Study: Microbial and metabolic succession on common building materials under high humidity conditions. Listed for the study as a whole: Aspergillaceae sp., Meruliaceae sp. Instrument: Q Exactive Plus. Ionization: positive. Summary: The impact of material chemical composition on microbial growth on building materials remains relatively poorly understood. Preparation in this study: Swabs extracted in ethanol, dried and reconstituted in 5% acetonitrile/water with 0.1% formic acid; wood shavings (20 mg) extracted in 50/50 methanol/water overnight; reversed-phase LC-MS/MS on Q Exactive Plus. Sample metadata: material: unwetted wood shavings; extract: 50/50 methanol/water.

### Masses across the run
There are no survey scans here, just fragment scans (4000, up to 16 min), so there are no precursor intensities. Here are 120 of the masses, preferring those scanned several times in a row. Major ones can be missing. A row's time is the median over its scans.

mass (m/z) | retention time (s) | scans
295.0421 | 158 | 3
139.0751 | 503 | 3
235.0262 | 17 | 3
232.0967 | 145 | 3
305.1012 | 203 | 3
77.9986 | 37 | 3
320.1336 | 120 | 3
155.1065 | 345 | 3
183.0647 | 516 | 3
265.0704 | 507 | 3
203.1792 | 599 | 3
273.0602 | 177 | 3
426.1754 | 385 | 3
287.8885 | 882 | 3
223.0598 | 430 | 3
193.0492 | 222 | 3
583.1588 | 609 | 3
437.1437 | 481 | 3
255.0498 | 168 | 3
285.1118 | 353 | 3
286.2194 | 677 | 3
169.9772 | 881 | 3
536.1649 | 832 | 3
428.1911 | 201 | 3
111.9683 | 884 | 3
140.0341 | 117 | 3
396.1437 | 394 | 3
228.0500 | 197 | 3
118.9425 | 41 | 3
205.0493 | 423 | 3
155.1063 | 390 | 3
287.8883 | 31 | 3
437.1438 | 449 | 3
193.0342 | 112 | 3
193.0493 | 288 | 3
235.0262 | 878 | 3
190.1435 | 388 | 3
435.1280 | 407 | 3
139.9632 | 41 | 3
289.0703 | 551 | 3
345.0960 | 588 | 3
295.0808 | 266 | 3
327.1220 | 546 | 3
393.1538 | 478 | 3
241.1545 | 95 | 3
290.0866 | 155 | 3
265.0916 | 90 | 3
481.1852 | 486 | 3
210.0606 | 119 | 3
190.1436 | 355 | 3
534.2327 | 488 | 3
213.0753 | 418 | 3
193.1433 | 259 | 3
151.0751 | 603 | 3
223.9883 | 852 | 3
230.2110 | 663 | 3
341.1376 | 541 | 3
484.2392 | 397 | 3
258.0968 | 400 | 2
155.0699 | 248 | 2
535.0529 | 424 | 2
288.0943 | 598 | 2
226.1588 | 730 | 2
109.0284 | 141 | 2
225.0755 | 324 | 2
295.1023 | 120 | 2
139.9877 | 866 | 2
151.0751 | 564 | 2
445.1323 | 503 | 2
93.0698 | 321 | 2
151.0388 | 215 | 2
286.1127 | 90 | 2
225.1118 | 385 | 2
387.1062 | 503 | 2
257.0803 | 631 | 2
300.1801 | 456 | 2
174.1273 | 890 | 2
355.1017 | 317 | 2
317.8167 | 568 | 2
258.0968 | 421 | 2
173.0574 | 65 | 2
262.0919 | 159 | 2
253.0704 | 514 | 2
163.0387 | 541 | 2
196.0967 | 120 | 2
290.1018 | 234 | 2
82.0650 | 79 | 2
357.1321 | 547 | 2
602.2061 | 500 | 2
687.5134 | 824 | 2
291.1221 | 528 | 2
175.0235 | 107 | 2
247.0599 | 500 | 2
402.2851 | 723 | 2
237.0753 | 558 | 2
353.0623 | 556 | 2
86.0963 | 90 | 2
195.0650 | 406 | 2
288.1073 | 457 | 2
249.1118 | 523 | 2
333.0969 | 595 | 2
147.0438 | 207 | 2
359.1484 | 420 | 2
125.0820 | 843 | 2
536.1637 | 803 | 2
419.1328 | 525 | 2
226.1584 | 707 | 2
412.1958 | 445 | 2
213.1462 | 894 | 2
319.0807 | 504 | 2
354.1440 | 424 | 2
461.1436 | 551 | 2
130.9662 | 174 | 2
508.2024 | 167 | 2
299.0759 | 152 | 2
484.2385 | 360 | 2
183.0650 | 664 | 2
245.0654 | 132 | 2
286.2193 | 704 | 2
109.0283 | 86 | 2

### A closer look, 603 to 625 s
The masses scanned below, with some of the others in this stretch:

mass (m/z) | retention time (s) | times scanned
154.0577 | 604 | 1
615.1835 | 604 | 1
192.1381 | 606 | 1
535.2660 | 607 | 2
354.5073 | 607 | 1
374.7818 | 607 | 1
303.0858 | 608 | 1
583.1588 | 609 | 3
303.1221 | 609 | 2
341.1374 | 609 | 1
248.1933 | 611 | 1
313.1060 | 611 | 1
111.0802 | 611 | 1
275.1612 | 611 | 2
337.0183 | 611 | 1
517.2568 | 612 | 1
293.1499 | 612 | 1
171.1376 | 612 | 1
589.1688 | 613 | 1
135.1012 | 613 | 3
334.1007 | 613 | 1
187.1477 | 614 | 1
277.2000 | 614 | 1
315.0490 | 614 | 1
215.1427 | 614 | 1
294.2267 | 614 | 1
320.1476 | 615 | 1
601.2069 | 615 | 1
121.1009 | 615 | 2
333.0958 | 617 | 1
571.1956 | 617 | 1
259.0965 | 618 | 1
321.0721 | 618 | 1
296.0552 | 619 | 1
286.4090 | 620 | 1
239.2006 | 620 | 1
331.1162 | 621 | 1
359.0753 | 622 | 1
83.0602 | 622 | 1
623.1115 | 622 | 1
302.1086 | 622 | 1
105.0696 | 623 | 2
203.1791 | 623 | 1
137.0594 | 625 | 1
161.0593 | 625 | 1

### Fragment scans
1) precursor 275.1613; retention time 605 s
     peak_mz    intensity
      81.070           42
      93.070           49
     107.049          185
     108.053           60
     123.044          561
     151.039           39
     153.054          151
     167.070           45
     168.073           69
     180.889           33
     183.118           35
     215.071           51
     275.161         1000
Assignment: Best ion formula, uncertain: C15H24NaO3+.
Fragment ions: 275.161 precursor | 167.070 C9H11O3+ | 153.054 C8H9O3+ | 123.044 C7H7O2+ | 107.049 C7H7O+ | 93.070 C7H9+ | 81.070 C6H9+

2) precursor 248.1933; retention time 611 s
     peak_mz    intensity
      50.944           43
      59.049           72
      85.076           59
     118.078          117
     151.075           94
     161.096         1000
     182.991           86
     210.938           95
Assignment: Not annotated.

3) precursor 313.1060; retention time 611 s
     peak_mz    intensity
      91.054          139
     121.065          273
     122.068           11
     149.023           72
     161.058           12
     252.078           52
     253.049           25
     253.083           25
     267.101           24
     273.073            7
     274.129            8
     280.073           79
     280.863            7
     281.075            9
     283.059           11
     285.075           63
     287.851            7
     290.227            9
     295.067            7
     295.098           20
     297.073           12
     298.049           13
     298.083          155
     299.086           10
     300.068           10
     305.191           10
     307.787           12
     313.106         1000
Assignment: Best ion formula, uncertain: C18H17O5+.
Fragment ions: 313.106 precursor | 298.083 C17H14O5+• | 285.075 C16H13O5+ (loss of C2H4) | 280.073 C17H12O4+• | 267.101 C17H15O3+ (loss of CH2O2) | 253.049 C15H9O4+ (loss of C3H8O) | 252.078 C16H12O3+• | 149.023 C8H5O3+ | 121.065 C8H9O+ | 91.054 C7H7+

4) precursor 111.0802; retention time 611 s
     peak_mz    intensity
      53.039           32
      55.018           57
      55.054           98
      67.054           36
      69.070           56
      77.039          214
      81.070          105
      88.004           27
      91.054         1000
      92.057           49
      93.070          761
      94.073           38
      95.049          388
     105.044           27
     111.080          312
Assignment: Ion C7H11O+, likely [M+H]+ of C7H10O; structure open.
Fragment ions: 111.080 precursor | 95.049 C6H7O+ (loss of CH4) | 93.070 C7H9+ (loss of H2O) | 81.070 C6H9+ (loss of CH2O) | 77.039 C6H5+ | 69.070 C5H9+ (loss of C2H2O) | 55.054 C4H7+ (loss of C3H4O) | 55.018 C3H3O+ (loss of C4H8)

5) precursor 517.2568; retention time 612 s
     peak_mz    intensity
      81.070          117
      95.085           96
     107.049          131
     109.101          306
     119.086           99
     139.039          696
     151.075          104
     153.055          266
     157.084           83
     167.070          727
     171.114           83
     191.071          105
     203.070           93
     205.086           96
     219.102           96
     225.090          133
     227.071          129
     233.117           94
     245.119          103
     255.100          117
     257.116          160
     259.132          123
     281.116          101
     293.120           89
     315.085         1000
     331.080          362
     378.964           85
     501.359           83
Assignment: Low-mass fragments fit 167.070 C9H11O3+, 153.055 C8H9O3+, 139.039 C7H7O3+, 119.086 C9H11+, 109.101 C8H13+, 107.049 C7H7O+, 95.085 C7H11+, 81.070 C6H9+.

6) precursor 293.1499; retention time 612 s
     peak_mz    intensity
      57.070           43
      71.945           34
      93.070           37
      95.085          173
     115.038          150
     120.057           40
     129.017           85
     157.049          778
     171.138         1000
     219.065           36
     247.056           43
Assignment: Low-mass fragments fit 115.038 C5H7O3+, 95.085 C7H11+.

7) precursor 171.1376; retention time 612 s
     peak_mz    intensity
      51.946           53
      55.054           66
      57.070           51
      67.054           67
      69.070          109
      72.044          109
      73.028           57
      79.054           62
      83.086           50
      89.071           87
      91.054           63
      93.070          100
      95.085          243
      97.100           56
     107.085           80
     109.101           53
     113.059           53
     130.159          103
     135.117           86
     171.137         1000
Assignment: Ion C10H19O2+, likely [M+H]+ of C10H18O2; structure open.
Fragment ions: 171.137 precursor | 135.117 C10H15+ (loss of 2 H2O) | 113.059 C6H9O2+ (loss of C4H10) | 109.101 C8H13+ (loss of C2H6O2) | 107.085 C8H11+ | 97.100 C7H13+ (loss of C3H6O2) | 95.085 C7H11+ (loss of C3H8O2) | 93.070 C7H9+ | 91.054 C7H7+ | 83.086 C6H11+ (loss of C4H8O2) | 79.054 C6H7+ | 73.028 C3H5O2+ (loss of C7H14) | 69.070 C5H9+ | 67.054 C5H7+ | 57.070 C4H9+ | 55.054 C4H7+

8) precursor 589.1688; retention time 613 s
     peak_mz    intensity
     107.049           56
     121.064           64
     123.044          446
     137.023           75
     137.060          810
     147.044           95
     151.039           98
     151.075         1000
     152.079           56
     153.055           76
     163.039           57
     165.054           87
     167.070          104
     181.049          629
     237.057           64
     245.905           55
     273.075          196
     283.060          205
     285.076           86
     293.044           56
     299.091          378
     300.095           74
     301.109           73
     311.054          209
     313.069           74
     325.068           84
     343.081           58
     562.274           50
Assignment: Low-mass fragments fit 153.055 C8H9O3+, 123.044 C7H7O2+, 121.064 C8H9O+.

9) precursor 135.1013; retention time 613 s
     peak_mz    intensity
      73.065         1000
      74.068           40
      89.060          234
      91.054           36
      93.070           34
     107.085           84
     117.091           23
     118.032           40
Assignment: Likely 2-(2-Ethoxyethoxy)ethanol, CCOCCOCCO (C6H14O3, [M+H]+). Class: Organooxygen compounds.
Fragment ions: 89.060 C4H9O2+ (loss of C2H6O) | 73.065 C4H9O+ (*CCOCC)
Structure candidates for C6H14O3 [M+H]+, most likely first: 2-(2-Ethoxyethoxy)ethanol, CCOCCOCCO, p=0.80 | none of these, p=0.20

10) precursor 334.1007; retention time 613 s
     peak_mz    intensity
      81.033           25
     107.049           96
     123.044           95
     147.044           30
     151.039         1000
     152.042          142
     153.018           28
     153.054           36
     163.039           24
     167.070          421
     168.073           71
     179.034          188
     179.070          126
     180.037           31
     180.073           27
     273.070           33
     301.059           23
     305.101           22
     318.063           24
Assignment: Ion C17H17O7+, likely [M+H]+ of C17H16O7; structure open. What was isolated is the M+1 isotope of that ion.

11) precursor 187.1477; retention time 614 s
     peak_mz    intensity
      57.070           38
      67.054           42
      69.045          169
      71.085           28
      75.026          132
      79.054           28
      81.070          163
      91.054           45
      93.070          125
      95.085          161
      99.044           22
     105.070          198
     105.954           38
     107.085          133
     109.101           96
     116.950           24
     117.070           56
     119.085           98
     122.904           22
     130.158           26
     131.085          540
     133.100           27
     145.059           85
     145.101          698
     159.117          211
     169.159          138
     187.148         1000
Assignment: Composition C14H19+; not identified further.
Fragment ions: 187.148 precursor | 159.117 C12H15+ (loss of C2H4) | 145.101 C11H13+ (loss of C3H6) | 131.085 C10H11+ (loss of C4H8) | 119.085 C9H11+ (loss of C5H8) | 117.070 C9H9+ (loss of C5H10) | 109.101 C8H13+ (loss of C6H6) | 107.085 C8H11+ (loss of C6H8) | 105.070 C8H9+ (loss of C6H10) | 95.085 C7H11+ (loss of C7H8) | 93.070 C7H9+ (loss of C7H10) | 91.054 C7H7+ (loss of C7H12) | 81.070 C6H9+ | 79.054 C6H7+ | 71.085 C5H11+ | 67.054 C5H7+ | 57.070 C4H9+

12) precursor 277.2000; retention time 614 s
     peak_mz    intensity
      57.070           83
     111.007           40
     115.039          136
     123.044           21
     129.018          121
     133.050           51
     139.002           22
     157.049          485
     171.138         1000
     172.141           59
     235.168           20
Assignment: Ion C14H29O5+, likely [M+H]+ of C14H28O5; structure open. Class: Fatty Acyls.
Fragment ions: 171.138 C10H19O2+ | 133.050 C5H9O4+ | 115.039 C5H7O3+ | 57.070 C4H9+
Structure candidates for C14H28O5 [M+H]+, most likely first: 2-[2-(2-hydroxyethoxy)ethoxy]ethyl octanoate, CCCCCCCC(=O)OCCOCCOCCO, p=0.46 | none of these, p=0.54

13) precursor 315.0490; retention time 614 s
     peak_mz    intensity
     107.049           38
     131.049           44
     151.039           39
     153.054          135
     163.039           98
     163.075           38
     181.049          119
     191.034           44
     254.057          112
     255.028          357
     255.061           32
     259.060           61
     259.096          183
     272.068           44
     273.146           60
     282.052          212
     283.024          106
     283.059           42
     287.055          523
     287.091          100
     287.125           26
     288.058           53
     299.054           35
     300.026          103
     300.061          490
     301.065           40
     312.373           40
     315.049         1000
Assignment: Composition C16H11O7+; not identified further.
Fragment ions: 315.049 precursor | 300.026 C15H8O7+• | 287.055 C15H11O6+ (loss of CO) | 259.060 C14H11O5+ (loss of C2O2) | 254.057 C15H10O4+• | 191.034 C10H7O4+ | 163.039 C9H7O3+ | 151.039 C8H7O3+ | 131.049 C9H7O+

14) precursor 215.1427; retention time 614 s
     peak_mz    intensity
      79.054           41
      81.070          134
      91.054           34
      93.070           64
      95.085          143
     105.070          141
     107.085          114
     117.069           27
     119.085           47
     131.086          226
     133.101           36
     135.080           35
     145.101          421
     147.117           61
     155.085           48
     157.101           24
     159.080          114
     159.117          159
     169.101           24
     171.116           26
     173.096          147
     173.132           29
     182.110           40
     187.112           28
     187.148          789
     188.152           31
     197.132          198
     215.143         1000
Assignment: Composition C15H19O+; not identified further.
Fragment ions: 215.143 precursor | 197.132 C15H17+ (loss of H2O) | 187.148 C14H19+ (loss of CO) | 173.096 C12H13O+ (loss of C3H6) | 159.117 C12H15+ (loss of C3H4O) | 159.080 C11H11O+ (loss of C4H8) | 155.085 C12H11+ (loss of C3H8O) | 147.117 C11H15+ (loss of C4H4O) | 145.101 C11H13+ (loss of C4H6O) | 135.080 C9H11O+ (loss of C6H8) | 133.101 C10H13+ (loss of C5H6O) | 131.086 C10H11+ (loss of C5H8O) | 119.085 C9H11+ (loss of C6H8O) | 107.085 C8H11+ | 105.070 C8H9+ | 95.085 C7H11+ | 93.070 C7H9+ | 91.054 C7H7+ | 81.070 C6H9+ | 79.054 C6H7+

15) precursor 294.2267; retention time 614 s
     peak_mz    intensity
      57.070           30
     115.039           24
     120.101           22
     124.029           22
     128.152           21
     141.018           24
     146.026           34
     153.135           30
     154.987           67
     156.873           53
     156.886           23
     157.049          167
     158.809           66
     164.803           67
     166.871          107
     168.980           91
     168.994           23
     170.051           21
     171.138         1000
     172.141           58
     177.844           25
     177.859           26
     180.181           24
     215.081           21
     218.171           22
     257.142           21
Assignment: Appears at about the same time as scan 12, and the two masses fit one molecule, C14H28O5, as [M+H]+ there and [M+NH4]+ here. The ion is then C14H32NO5+.

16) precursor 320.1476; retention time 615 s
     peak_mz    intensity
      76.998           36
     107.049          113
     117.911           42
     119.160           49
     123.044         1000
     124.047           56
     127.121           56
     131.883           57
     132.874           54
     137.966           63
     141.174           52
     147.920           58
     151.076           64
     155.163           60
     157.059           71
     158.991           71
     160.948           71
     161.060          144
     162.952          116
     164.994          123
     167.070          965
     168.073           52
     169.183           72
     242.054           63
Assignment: Low-mass fragments fit 151.076 C9H11O2+, 123.044 C7H7O2+, 107.049 C7H7O+.

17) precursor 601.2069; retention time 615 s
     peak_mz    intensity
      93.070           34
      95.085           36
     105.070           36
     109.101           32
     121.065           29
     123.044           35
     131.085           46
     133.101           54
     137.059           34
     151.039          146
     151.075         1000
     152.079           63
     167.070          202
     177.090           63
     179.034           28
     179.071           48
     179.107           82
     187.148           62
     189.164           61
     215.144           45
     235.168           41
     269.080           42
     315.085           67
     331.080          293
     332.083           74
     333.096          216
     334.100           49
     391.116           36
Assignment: Formula candidates: C34H33O10+ 0.70. The first would be C34H32O10 as [M+H]+. Assuming C34H33O10+: fragment formulas: 333.096 C17H17O7+, 331.080 C17H15O7+, 315.085 C17H15O6+, 269.080 C16H13O4+, 235.168 C15H23O2+, 189.164 C14H21+, 187.148 C14H19+, 179.107 C11H15O2+, 179.071 C10H11O3+, 177.090 C11H13O2+, 167.070 C9H11O3+, 151.075 C9H11O2+, 151.039 C8H7O3+, 133.101 C10H13+, 131.085 C10H11+.

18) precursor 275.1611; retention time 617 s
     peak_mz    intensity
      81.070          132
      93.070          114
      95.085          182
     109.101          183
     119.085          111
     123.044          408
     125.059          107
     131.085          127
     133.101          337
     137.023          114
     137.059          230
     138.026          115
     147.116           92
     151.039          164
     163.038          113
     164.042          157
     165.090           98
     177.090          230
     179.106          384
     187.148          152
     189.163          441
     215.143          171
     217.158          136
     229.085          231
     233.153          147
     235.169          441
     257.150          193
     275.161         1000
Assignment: Best ion formula, uncertain: C15H24NaO3+.
Fragment ions: 275.161 precursor | 257.150 C15H22NaO2+ (loss of H2O) | 235.169 C15H23O2+ (loss of HNaO) | 233.153 C15H21O2+ | 217.158 C15H21O+ | 215.143 C15H19O+ | 189.163 C14H21+ (loss of CH3NaO3) | 187.148 C14H19+ | 179.106 C11H15O2+ (loss of C4H9NaO) | 177.090 C11H13O2+ | 165.090 C10H13O2+ | 147.116 C11H15+ | 137.059 C8H9O2+ | 133.101 C10H13+ | 131.085 C10H11+ | 125.059 C7H9O2+ | 123.044 C7H7O2+ | 119.085 C9H11+ | 109.101 C8H13+ | 95.085 C7H11+ | 93.070 C7H9+ | 81.070 C6H9+

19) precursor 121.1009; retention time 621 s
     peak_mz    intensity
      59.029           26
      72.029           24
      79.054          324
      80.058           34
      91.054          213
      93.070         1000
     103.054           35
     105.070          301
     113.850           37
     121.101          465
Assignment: Composition C9H13+; not identified further.
Fragment ions: 121.101 precursor | 105.070 C8H9+ (loss of CH4) | 93.070 C7H9+ (loss of C2H4) | 91.054 C7H7+ (loss of C2H6) | 79.054 C6H7+ (loss of C3H6)

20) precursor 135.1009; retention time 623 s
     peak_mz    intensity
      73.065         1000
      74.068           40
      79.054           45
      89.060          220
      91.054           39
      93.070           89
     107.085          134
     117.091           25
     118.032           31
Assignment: Likely 2-(2-Ethoxyethoxy)ethanol, CCOCCOCCO (C6H14O3, [M+H]+).
Fragment ions: 89.060 C4H9O2+ (loss of C2H6O) | 73.065 C4H9O+ (*CCOCC)
Structure candidates for C6H14O3 [M+H]+, most likely first: 2-(2-Ethoxyethoxy)ethanol, CCOCCOCCO, p=0.79 | none of these, p=0.21

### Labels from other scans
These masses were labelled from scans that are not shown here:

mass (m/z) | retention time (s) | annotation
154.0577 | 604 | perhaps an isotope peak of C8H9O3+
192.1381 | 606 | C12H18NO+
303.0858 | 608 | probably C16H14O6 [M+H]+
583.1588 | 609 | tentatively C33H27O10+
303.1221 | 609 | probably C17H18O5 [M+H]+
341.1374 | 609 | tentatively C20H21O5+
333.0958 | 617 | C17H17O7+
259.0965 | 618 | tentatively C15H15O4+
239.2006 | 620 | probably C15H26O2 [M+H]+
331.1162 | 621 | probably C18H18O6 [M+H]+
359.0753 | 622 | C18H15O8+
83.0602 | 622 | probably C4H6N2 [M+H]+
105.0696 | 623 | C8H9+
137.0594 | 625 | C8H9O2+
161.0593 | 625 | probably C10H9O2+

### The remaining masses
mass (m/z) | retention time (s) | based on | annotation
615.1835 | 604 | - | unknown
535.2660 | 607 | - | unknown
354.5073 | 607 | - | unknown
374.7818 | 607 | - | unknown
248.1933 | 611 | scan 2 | unknown
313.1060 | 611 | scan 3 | tentatively C18H17O5+
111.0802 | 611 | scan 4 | probably C7H10O [M+H]+
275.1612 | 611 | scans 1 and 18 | tentatively C15H24NaO3+
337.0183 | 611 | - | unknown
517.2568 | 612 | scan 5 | unknown
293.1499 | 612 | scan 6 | unknown
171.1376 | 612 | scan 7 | probably C10H18O2 [M+H]+
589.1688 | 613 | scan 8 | unknown
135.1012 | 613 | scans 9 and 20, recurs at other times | likely 2-(2-Ethoxyethoxy)ethanol, C6H14O3 [M+H]+, usually a lab contaminant (perhaps background, or a peak's tail)
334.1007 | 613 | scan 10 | perhaps an isotope peak of C17H17O7+
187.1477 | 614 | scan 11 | C14H19+
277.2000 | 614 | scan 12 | probably C14H28O5 [M+H]+
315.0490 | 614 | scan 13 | C16H11O7+
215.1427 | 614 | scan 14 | C15H19O+
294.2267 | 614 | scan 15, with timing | probably [M+NH4]+ of the molecule that gives 277.2000 (C14H28O5)
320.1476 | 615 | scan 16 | unknown
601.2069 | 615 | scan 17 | unknown
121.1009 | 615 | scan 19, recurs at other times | C9H13+ (perhaps background, or a peak's tail)
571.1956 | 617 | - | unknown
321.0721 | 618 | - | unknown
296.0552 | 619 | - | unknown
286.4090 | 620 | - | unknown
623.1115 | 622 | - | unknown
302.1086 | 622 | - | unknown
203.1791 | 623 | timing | probably [M+H-2H2O]+ of the molecule that gives 239.2006 (C15H26O2)

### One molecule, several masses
- At 614 s, 2 masses probably come from one molecule, C14H28O5: 277.2000 [M+H]+ and 294.2267 [M+NH4]+.
- At 620 s, 2 masses probably come from one molecule, C15H26O2: 239.2006 [M+H]+ and 203.1791 [M+H-2H2O]+.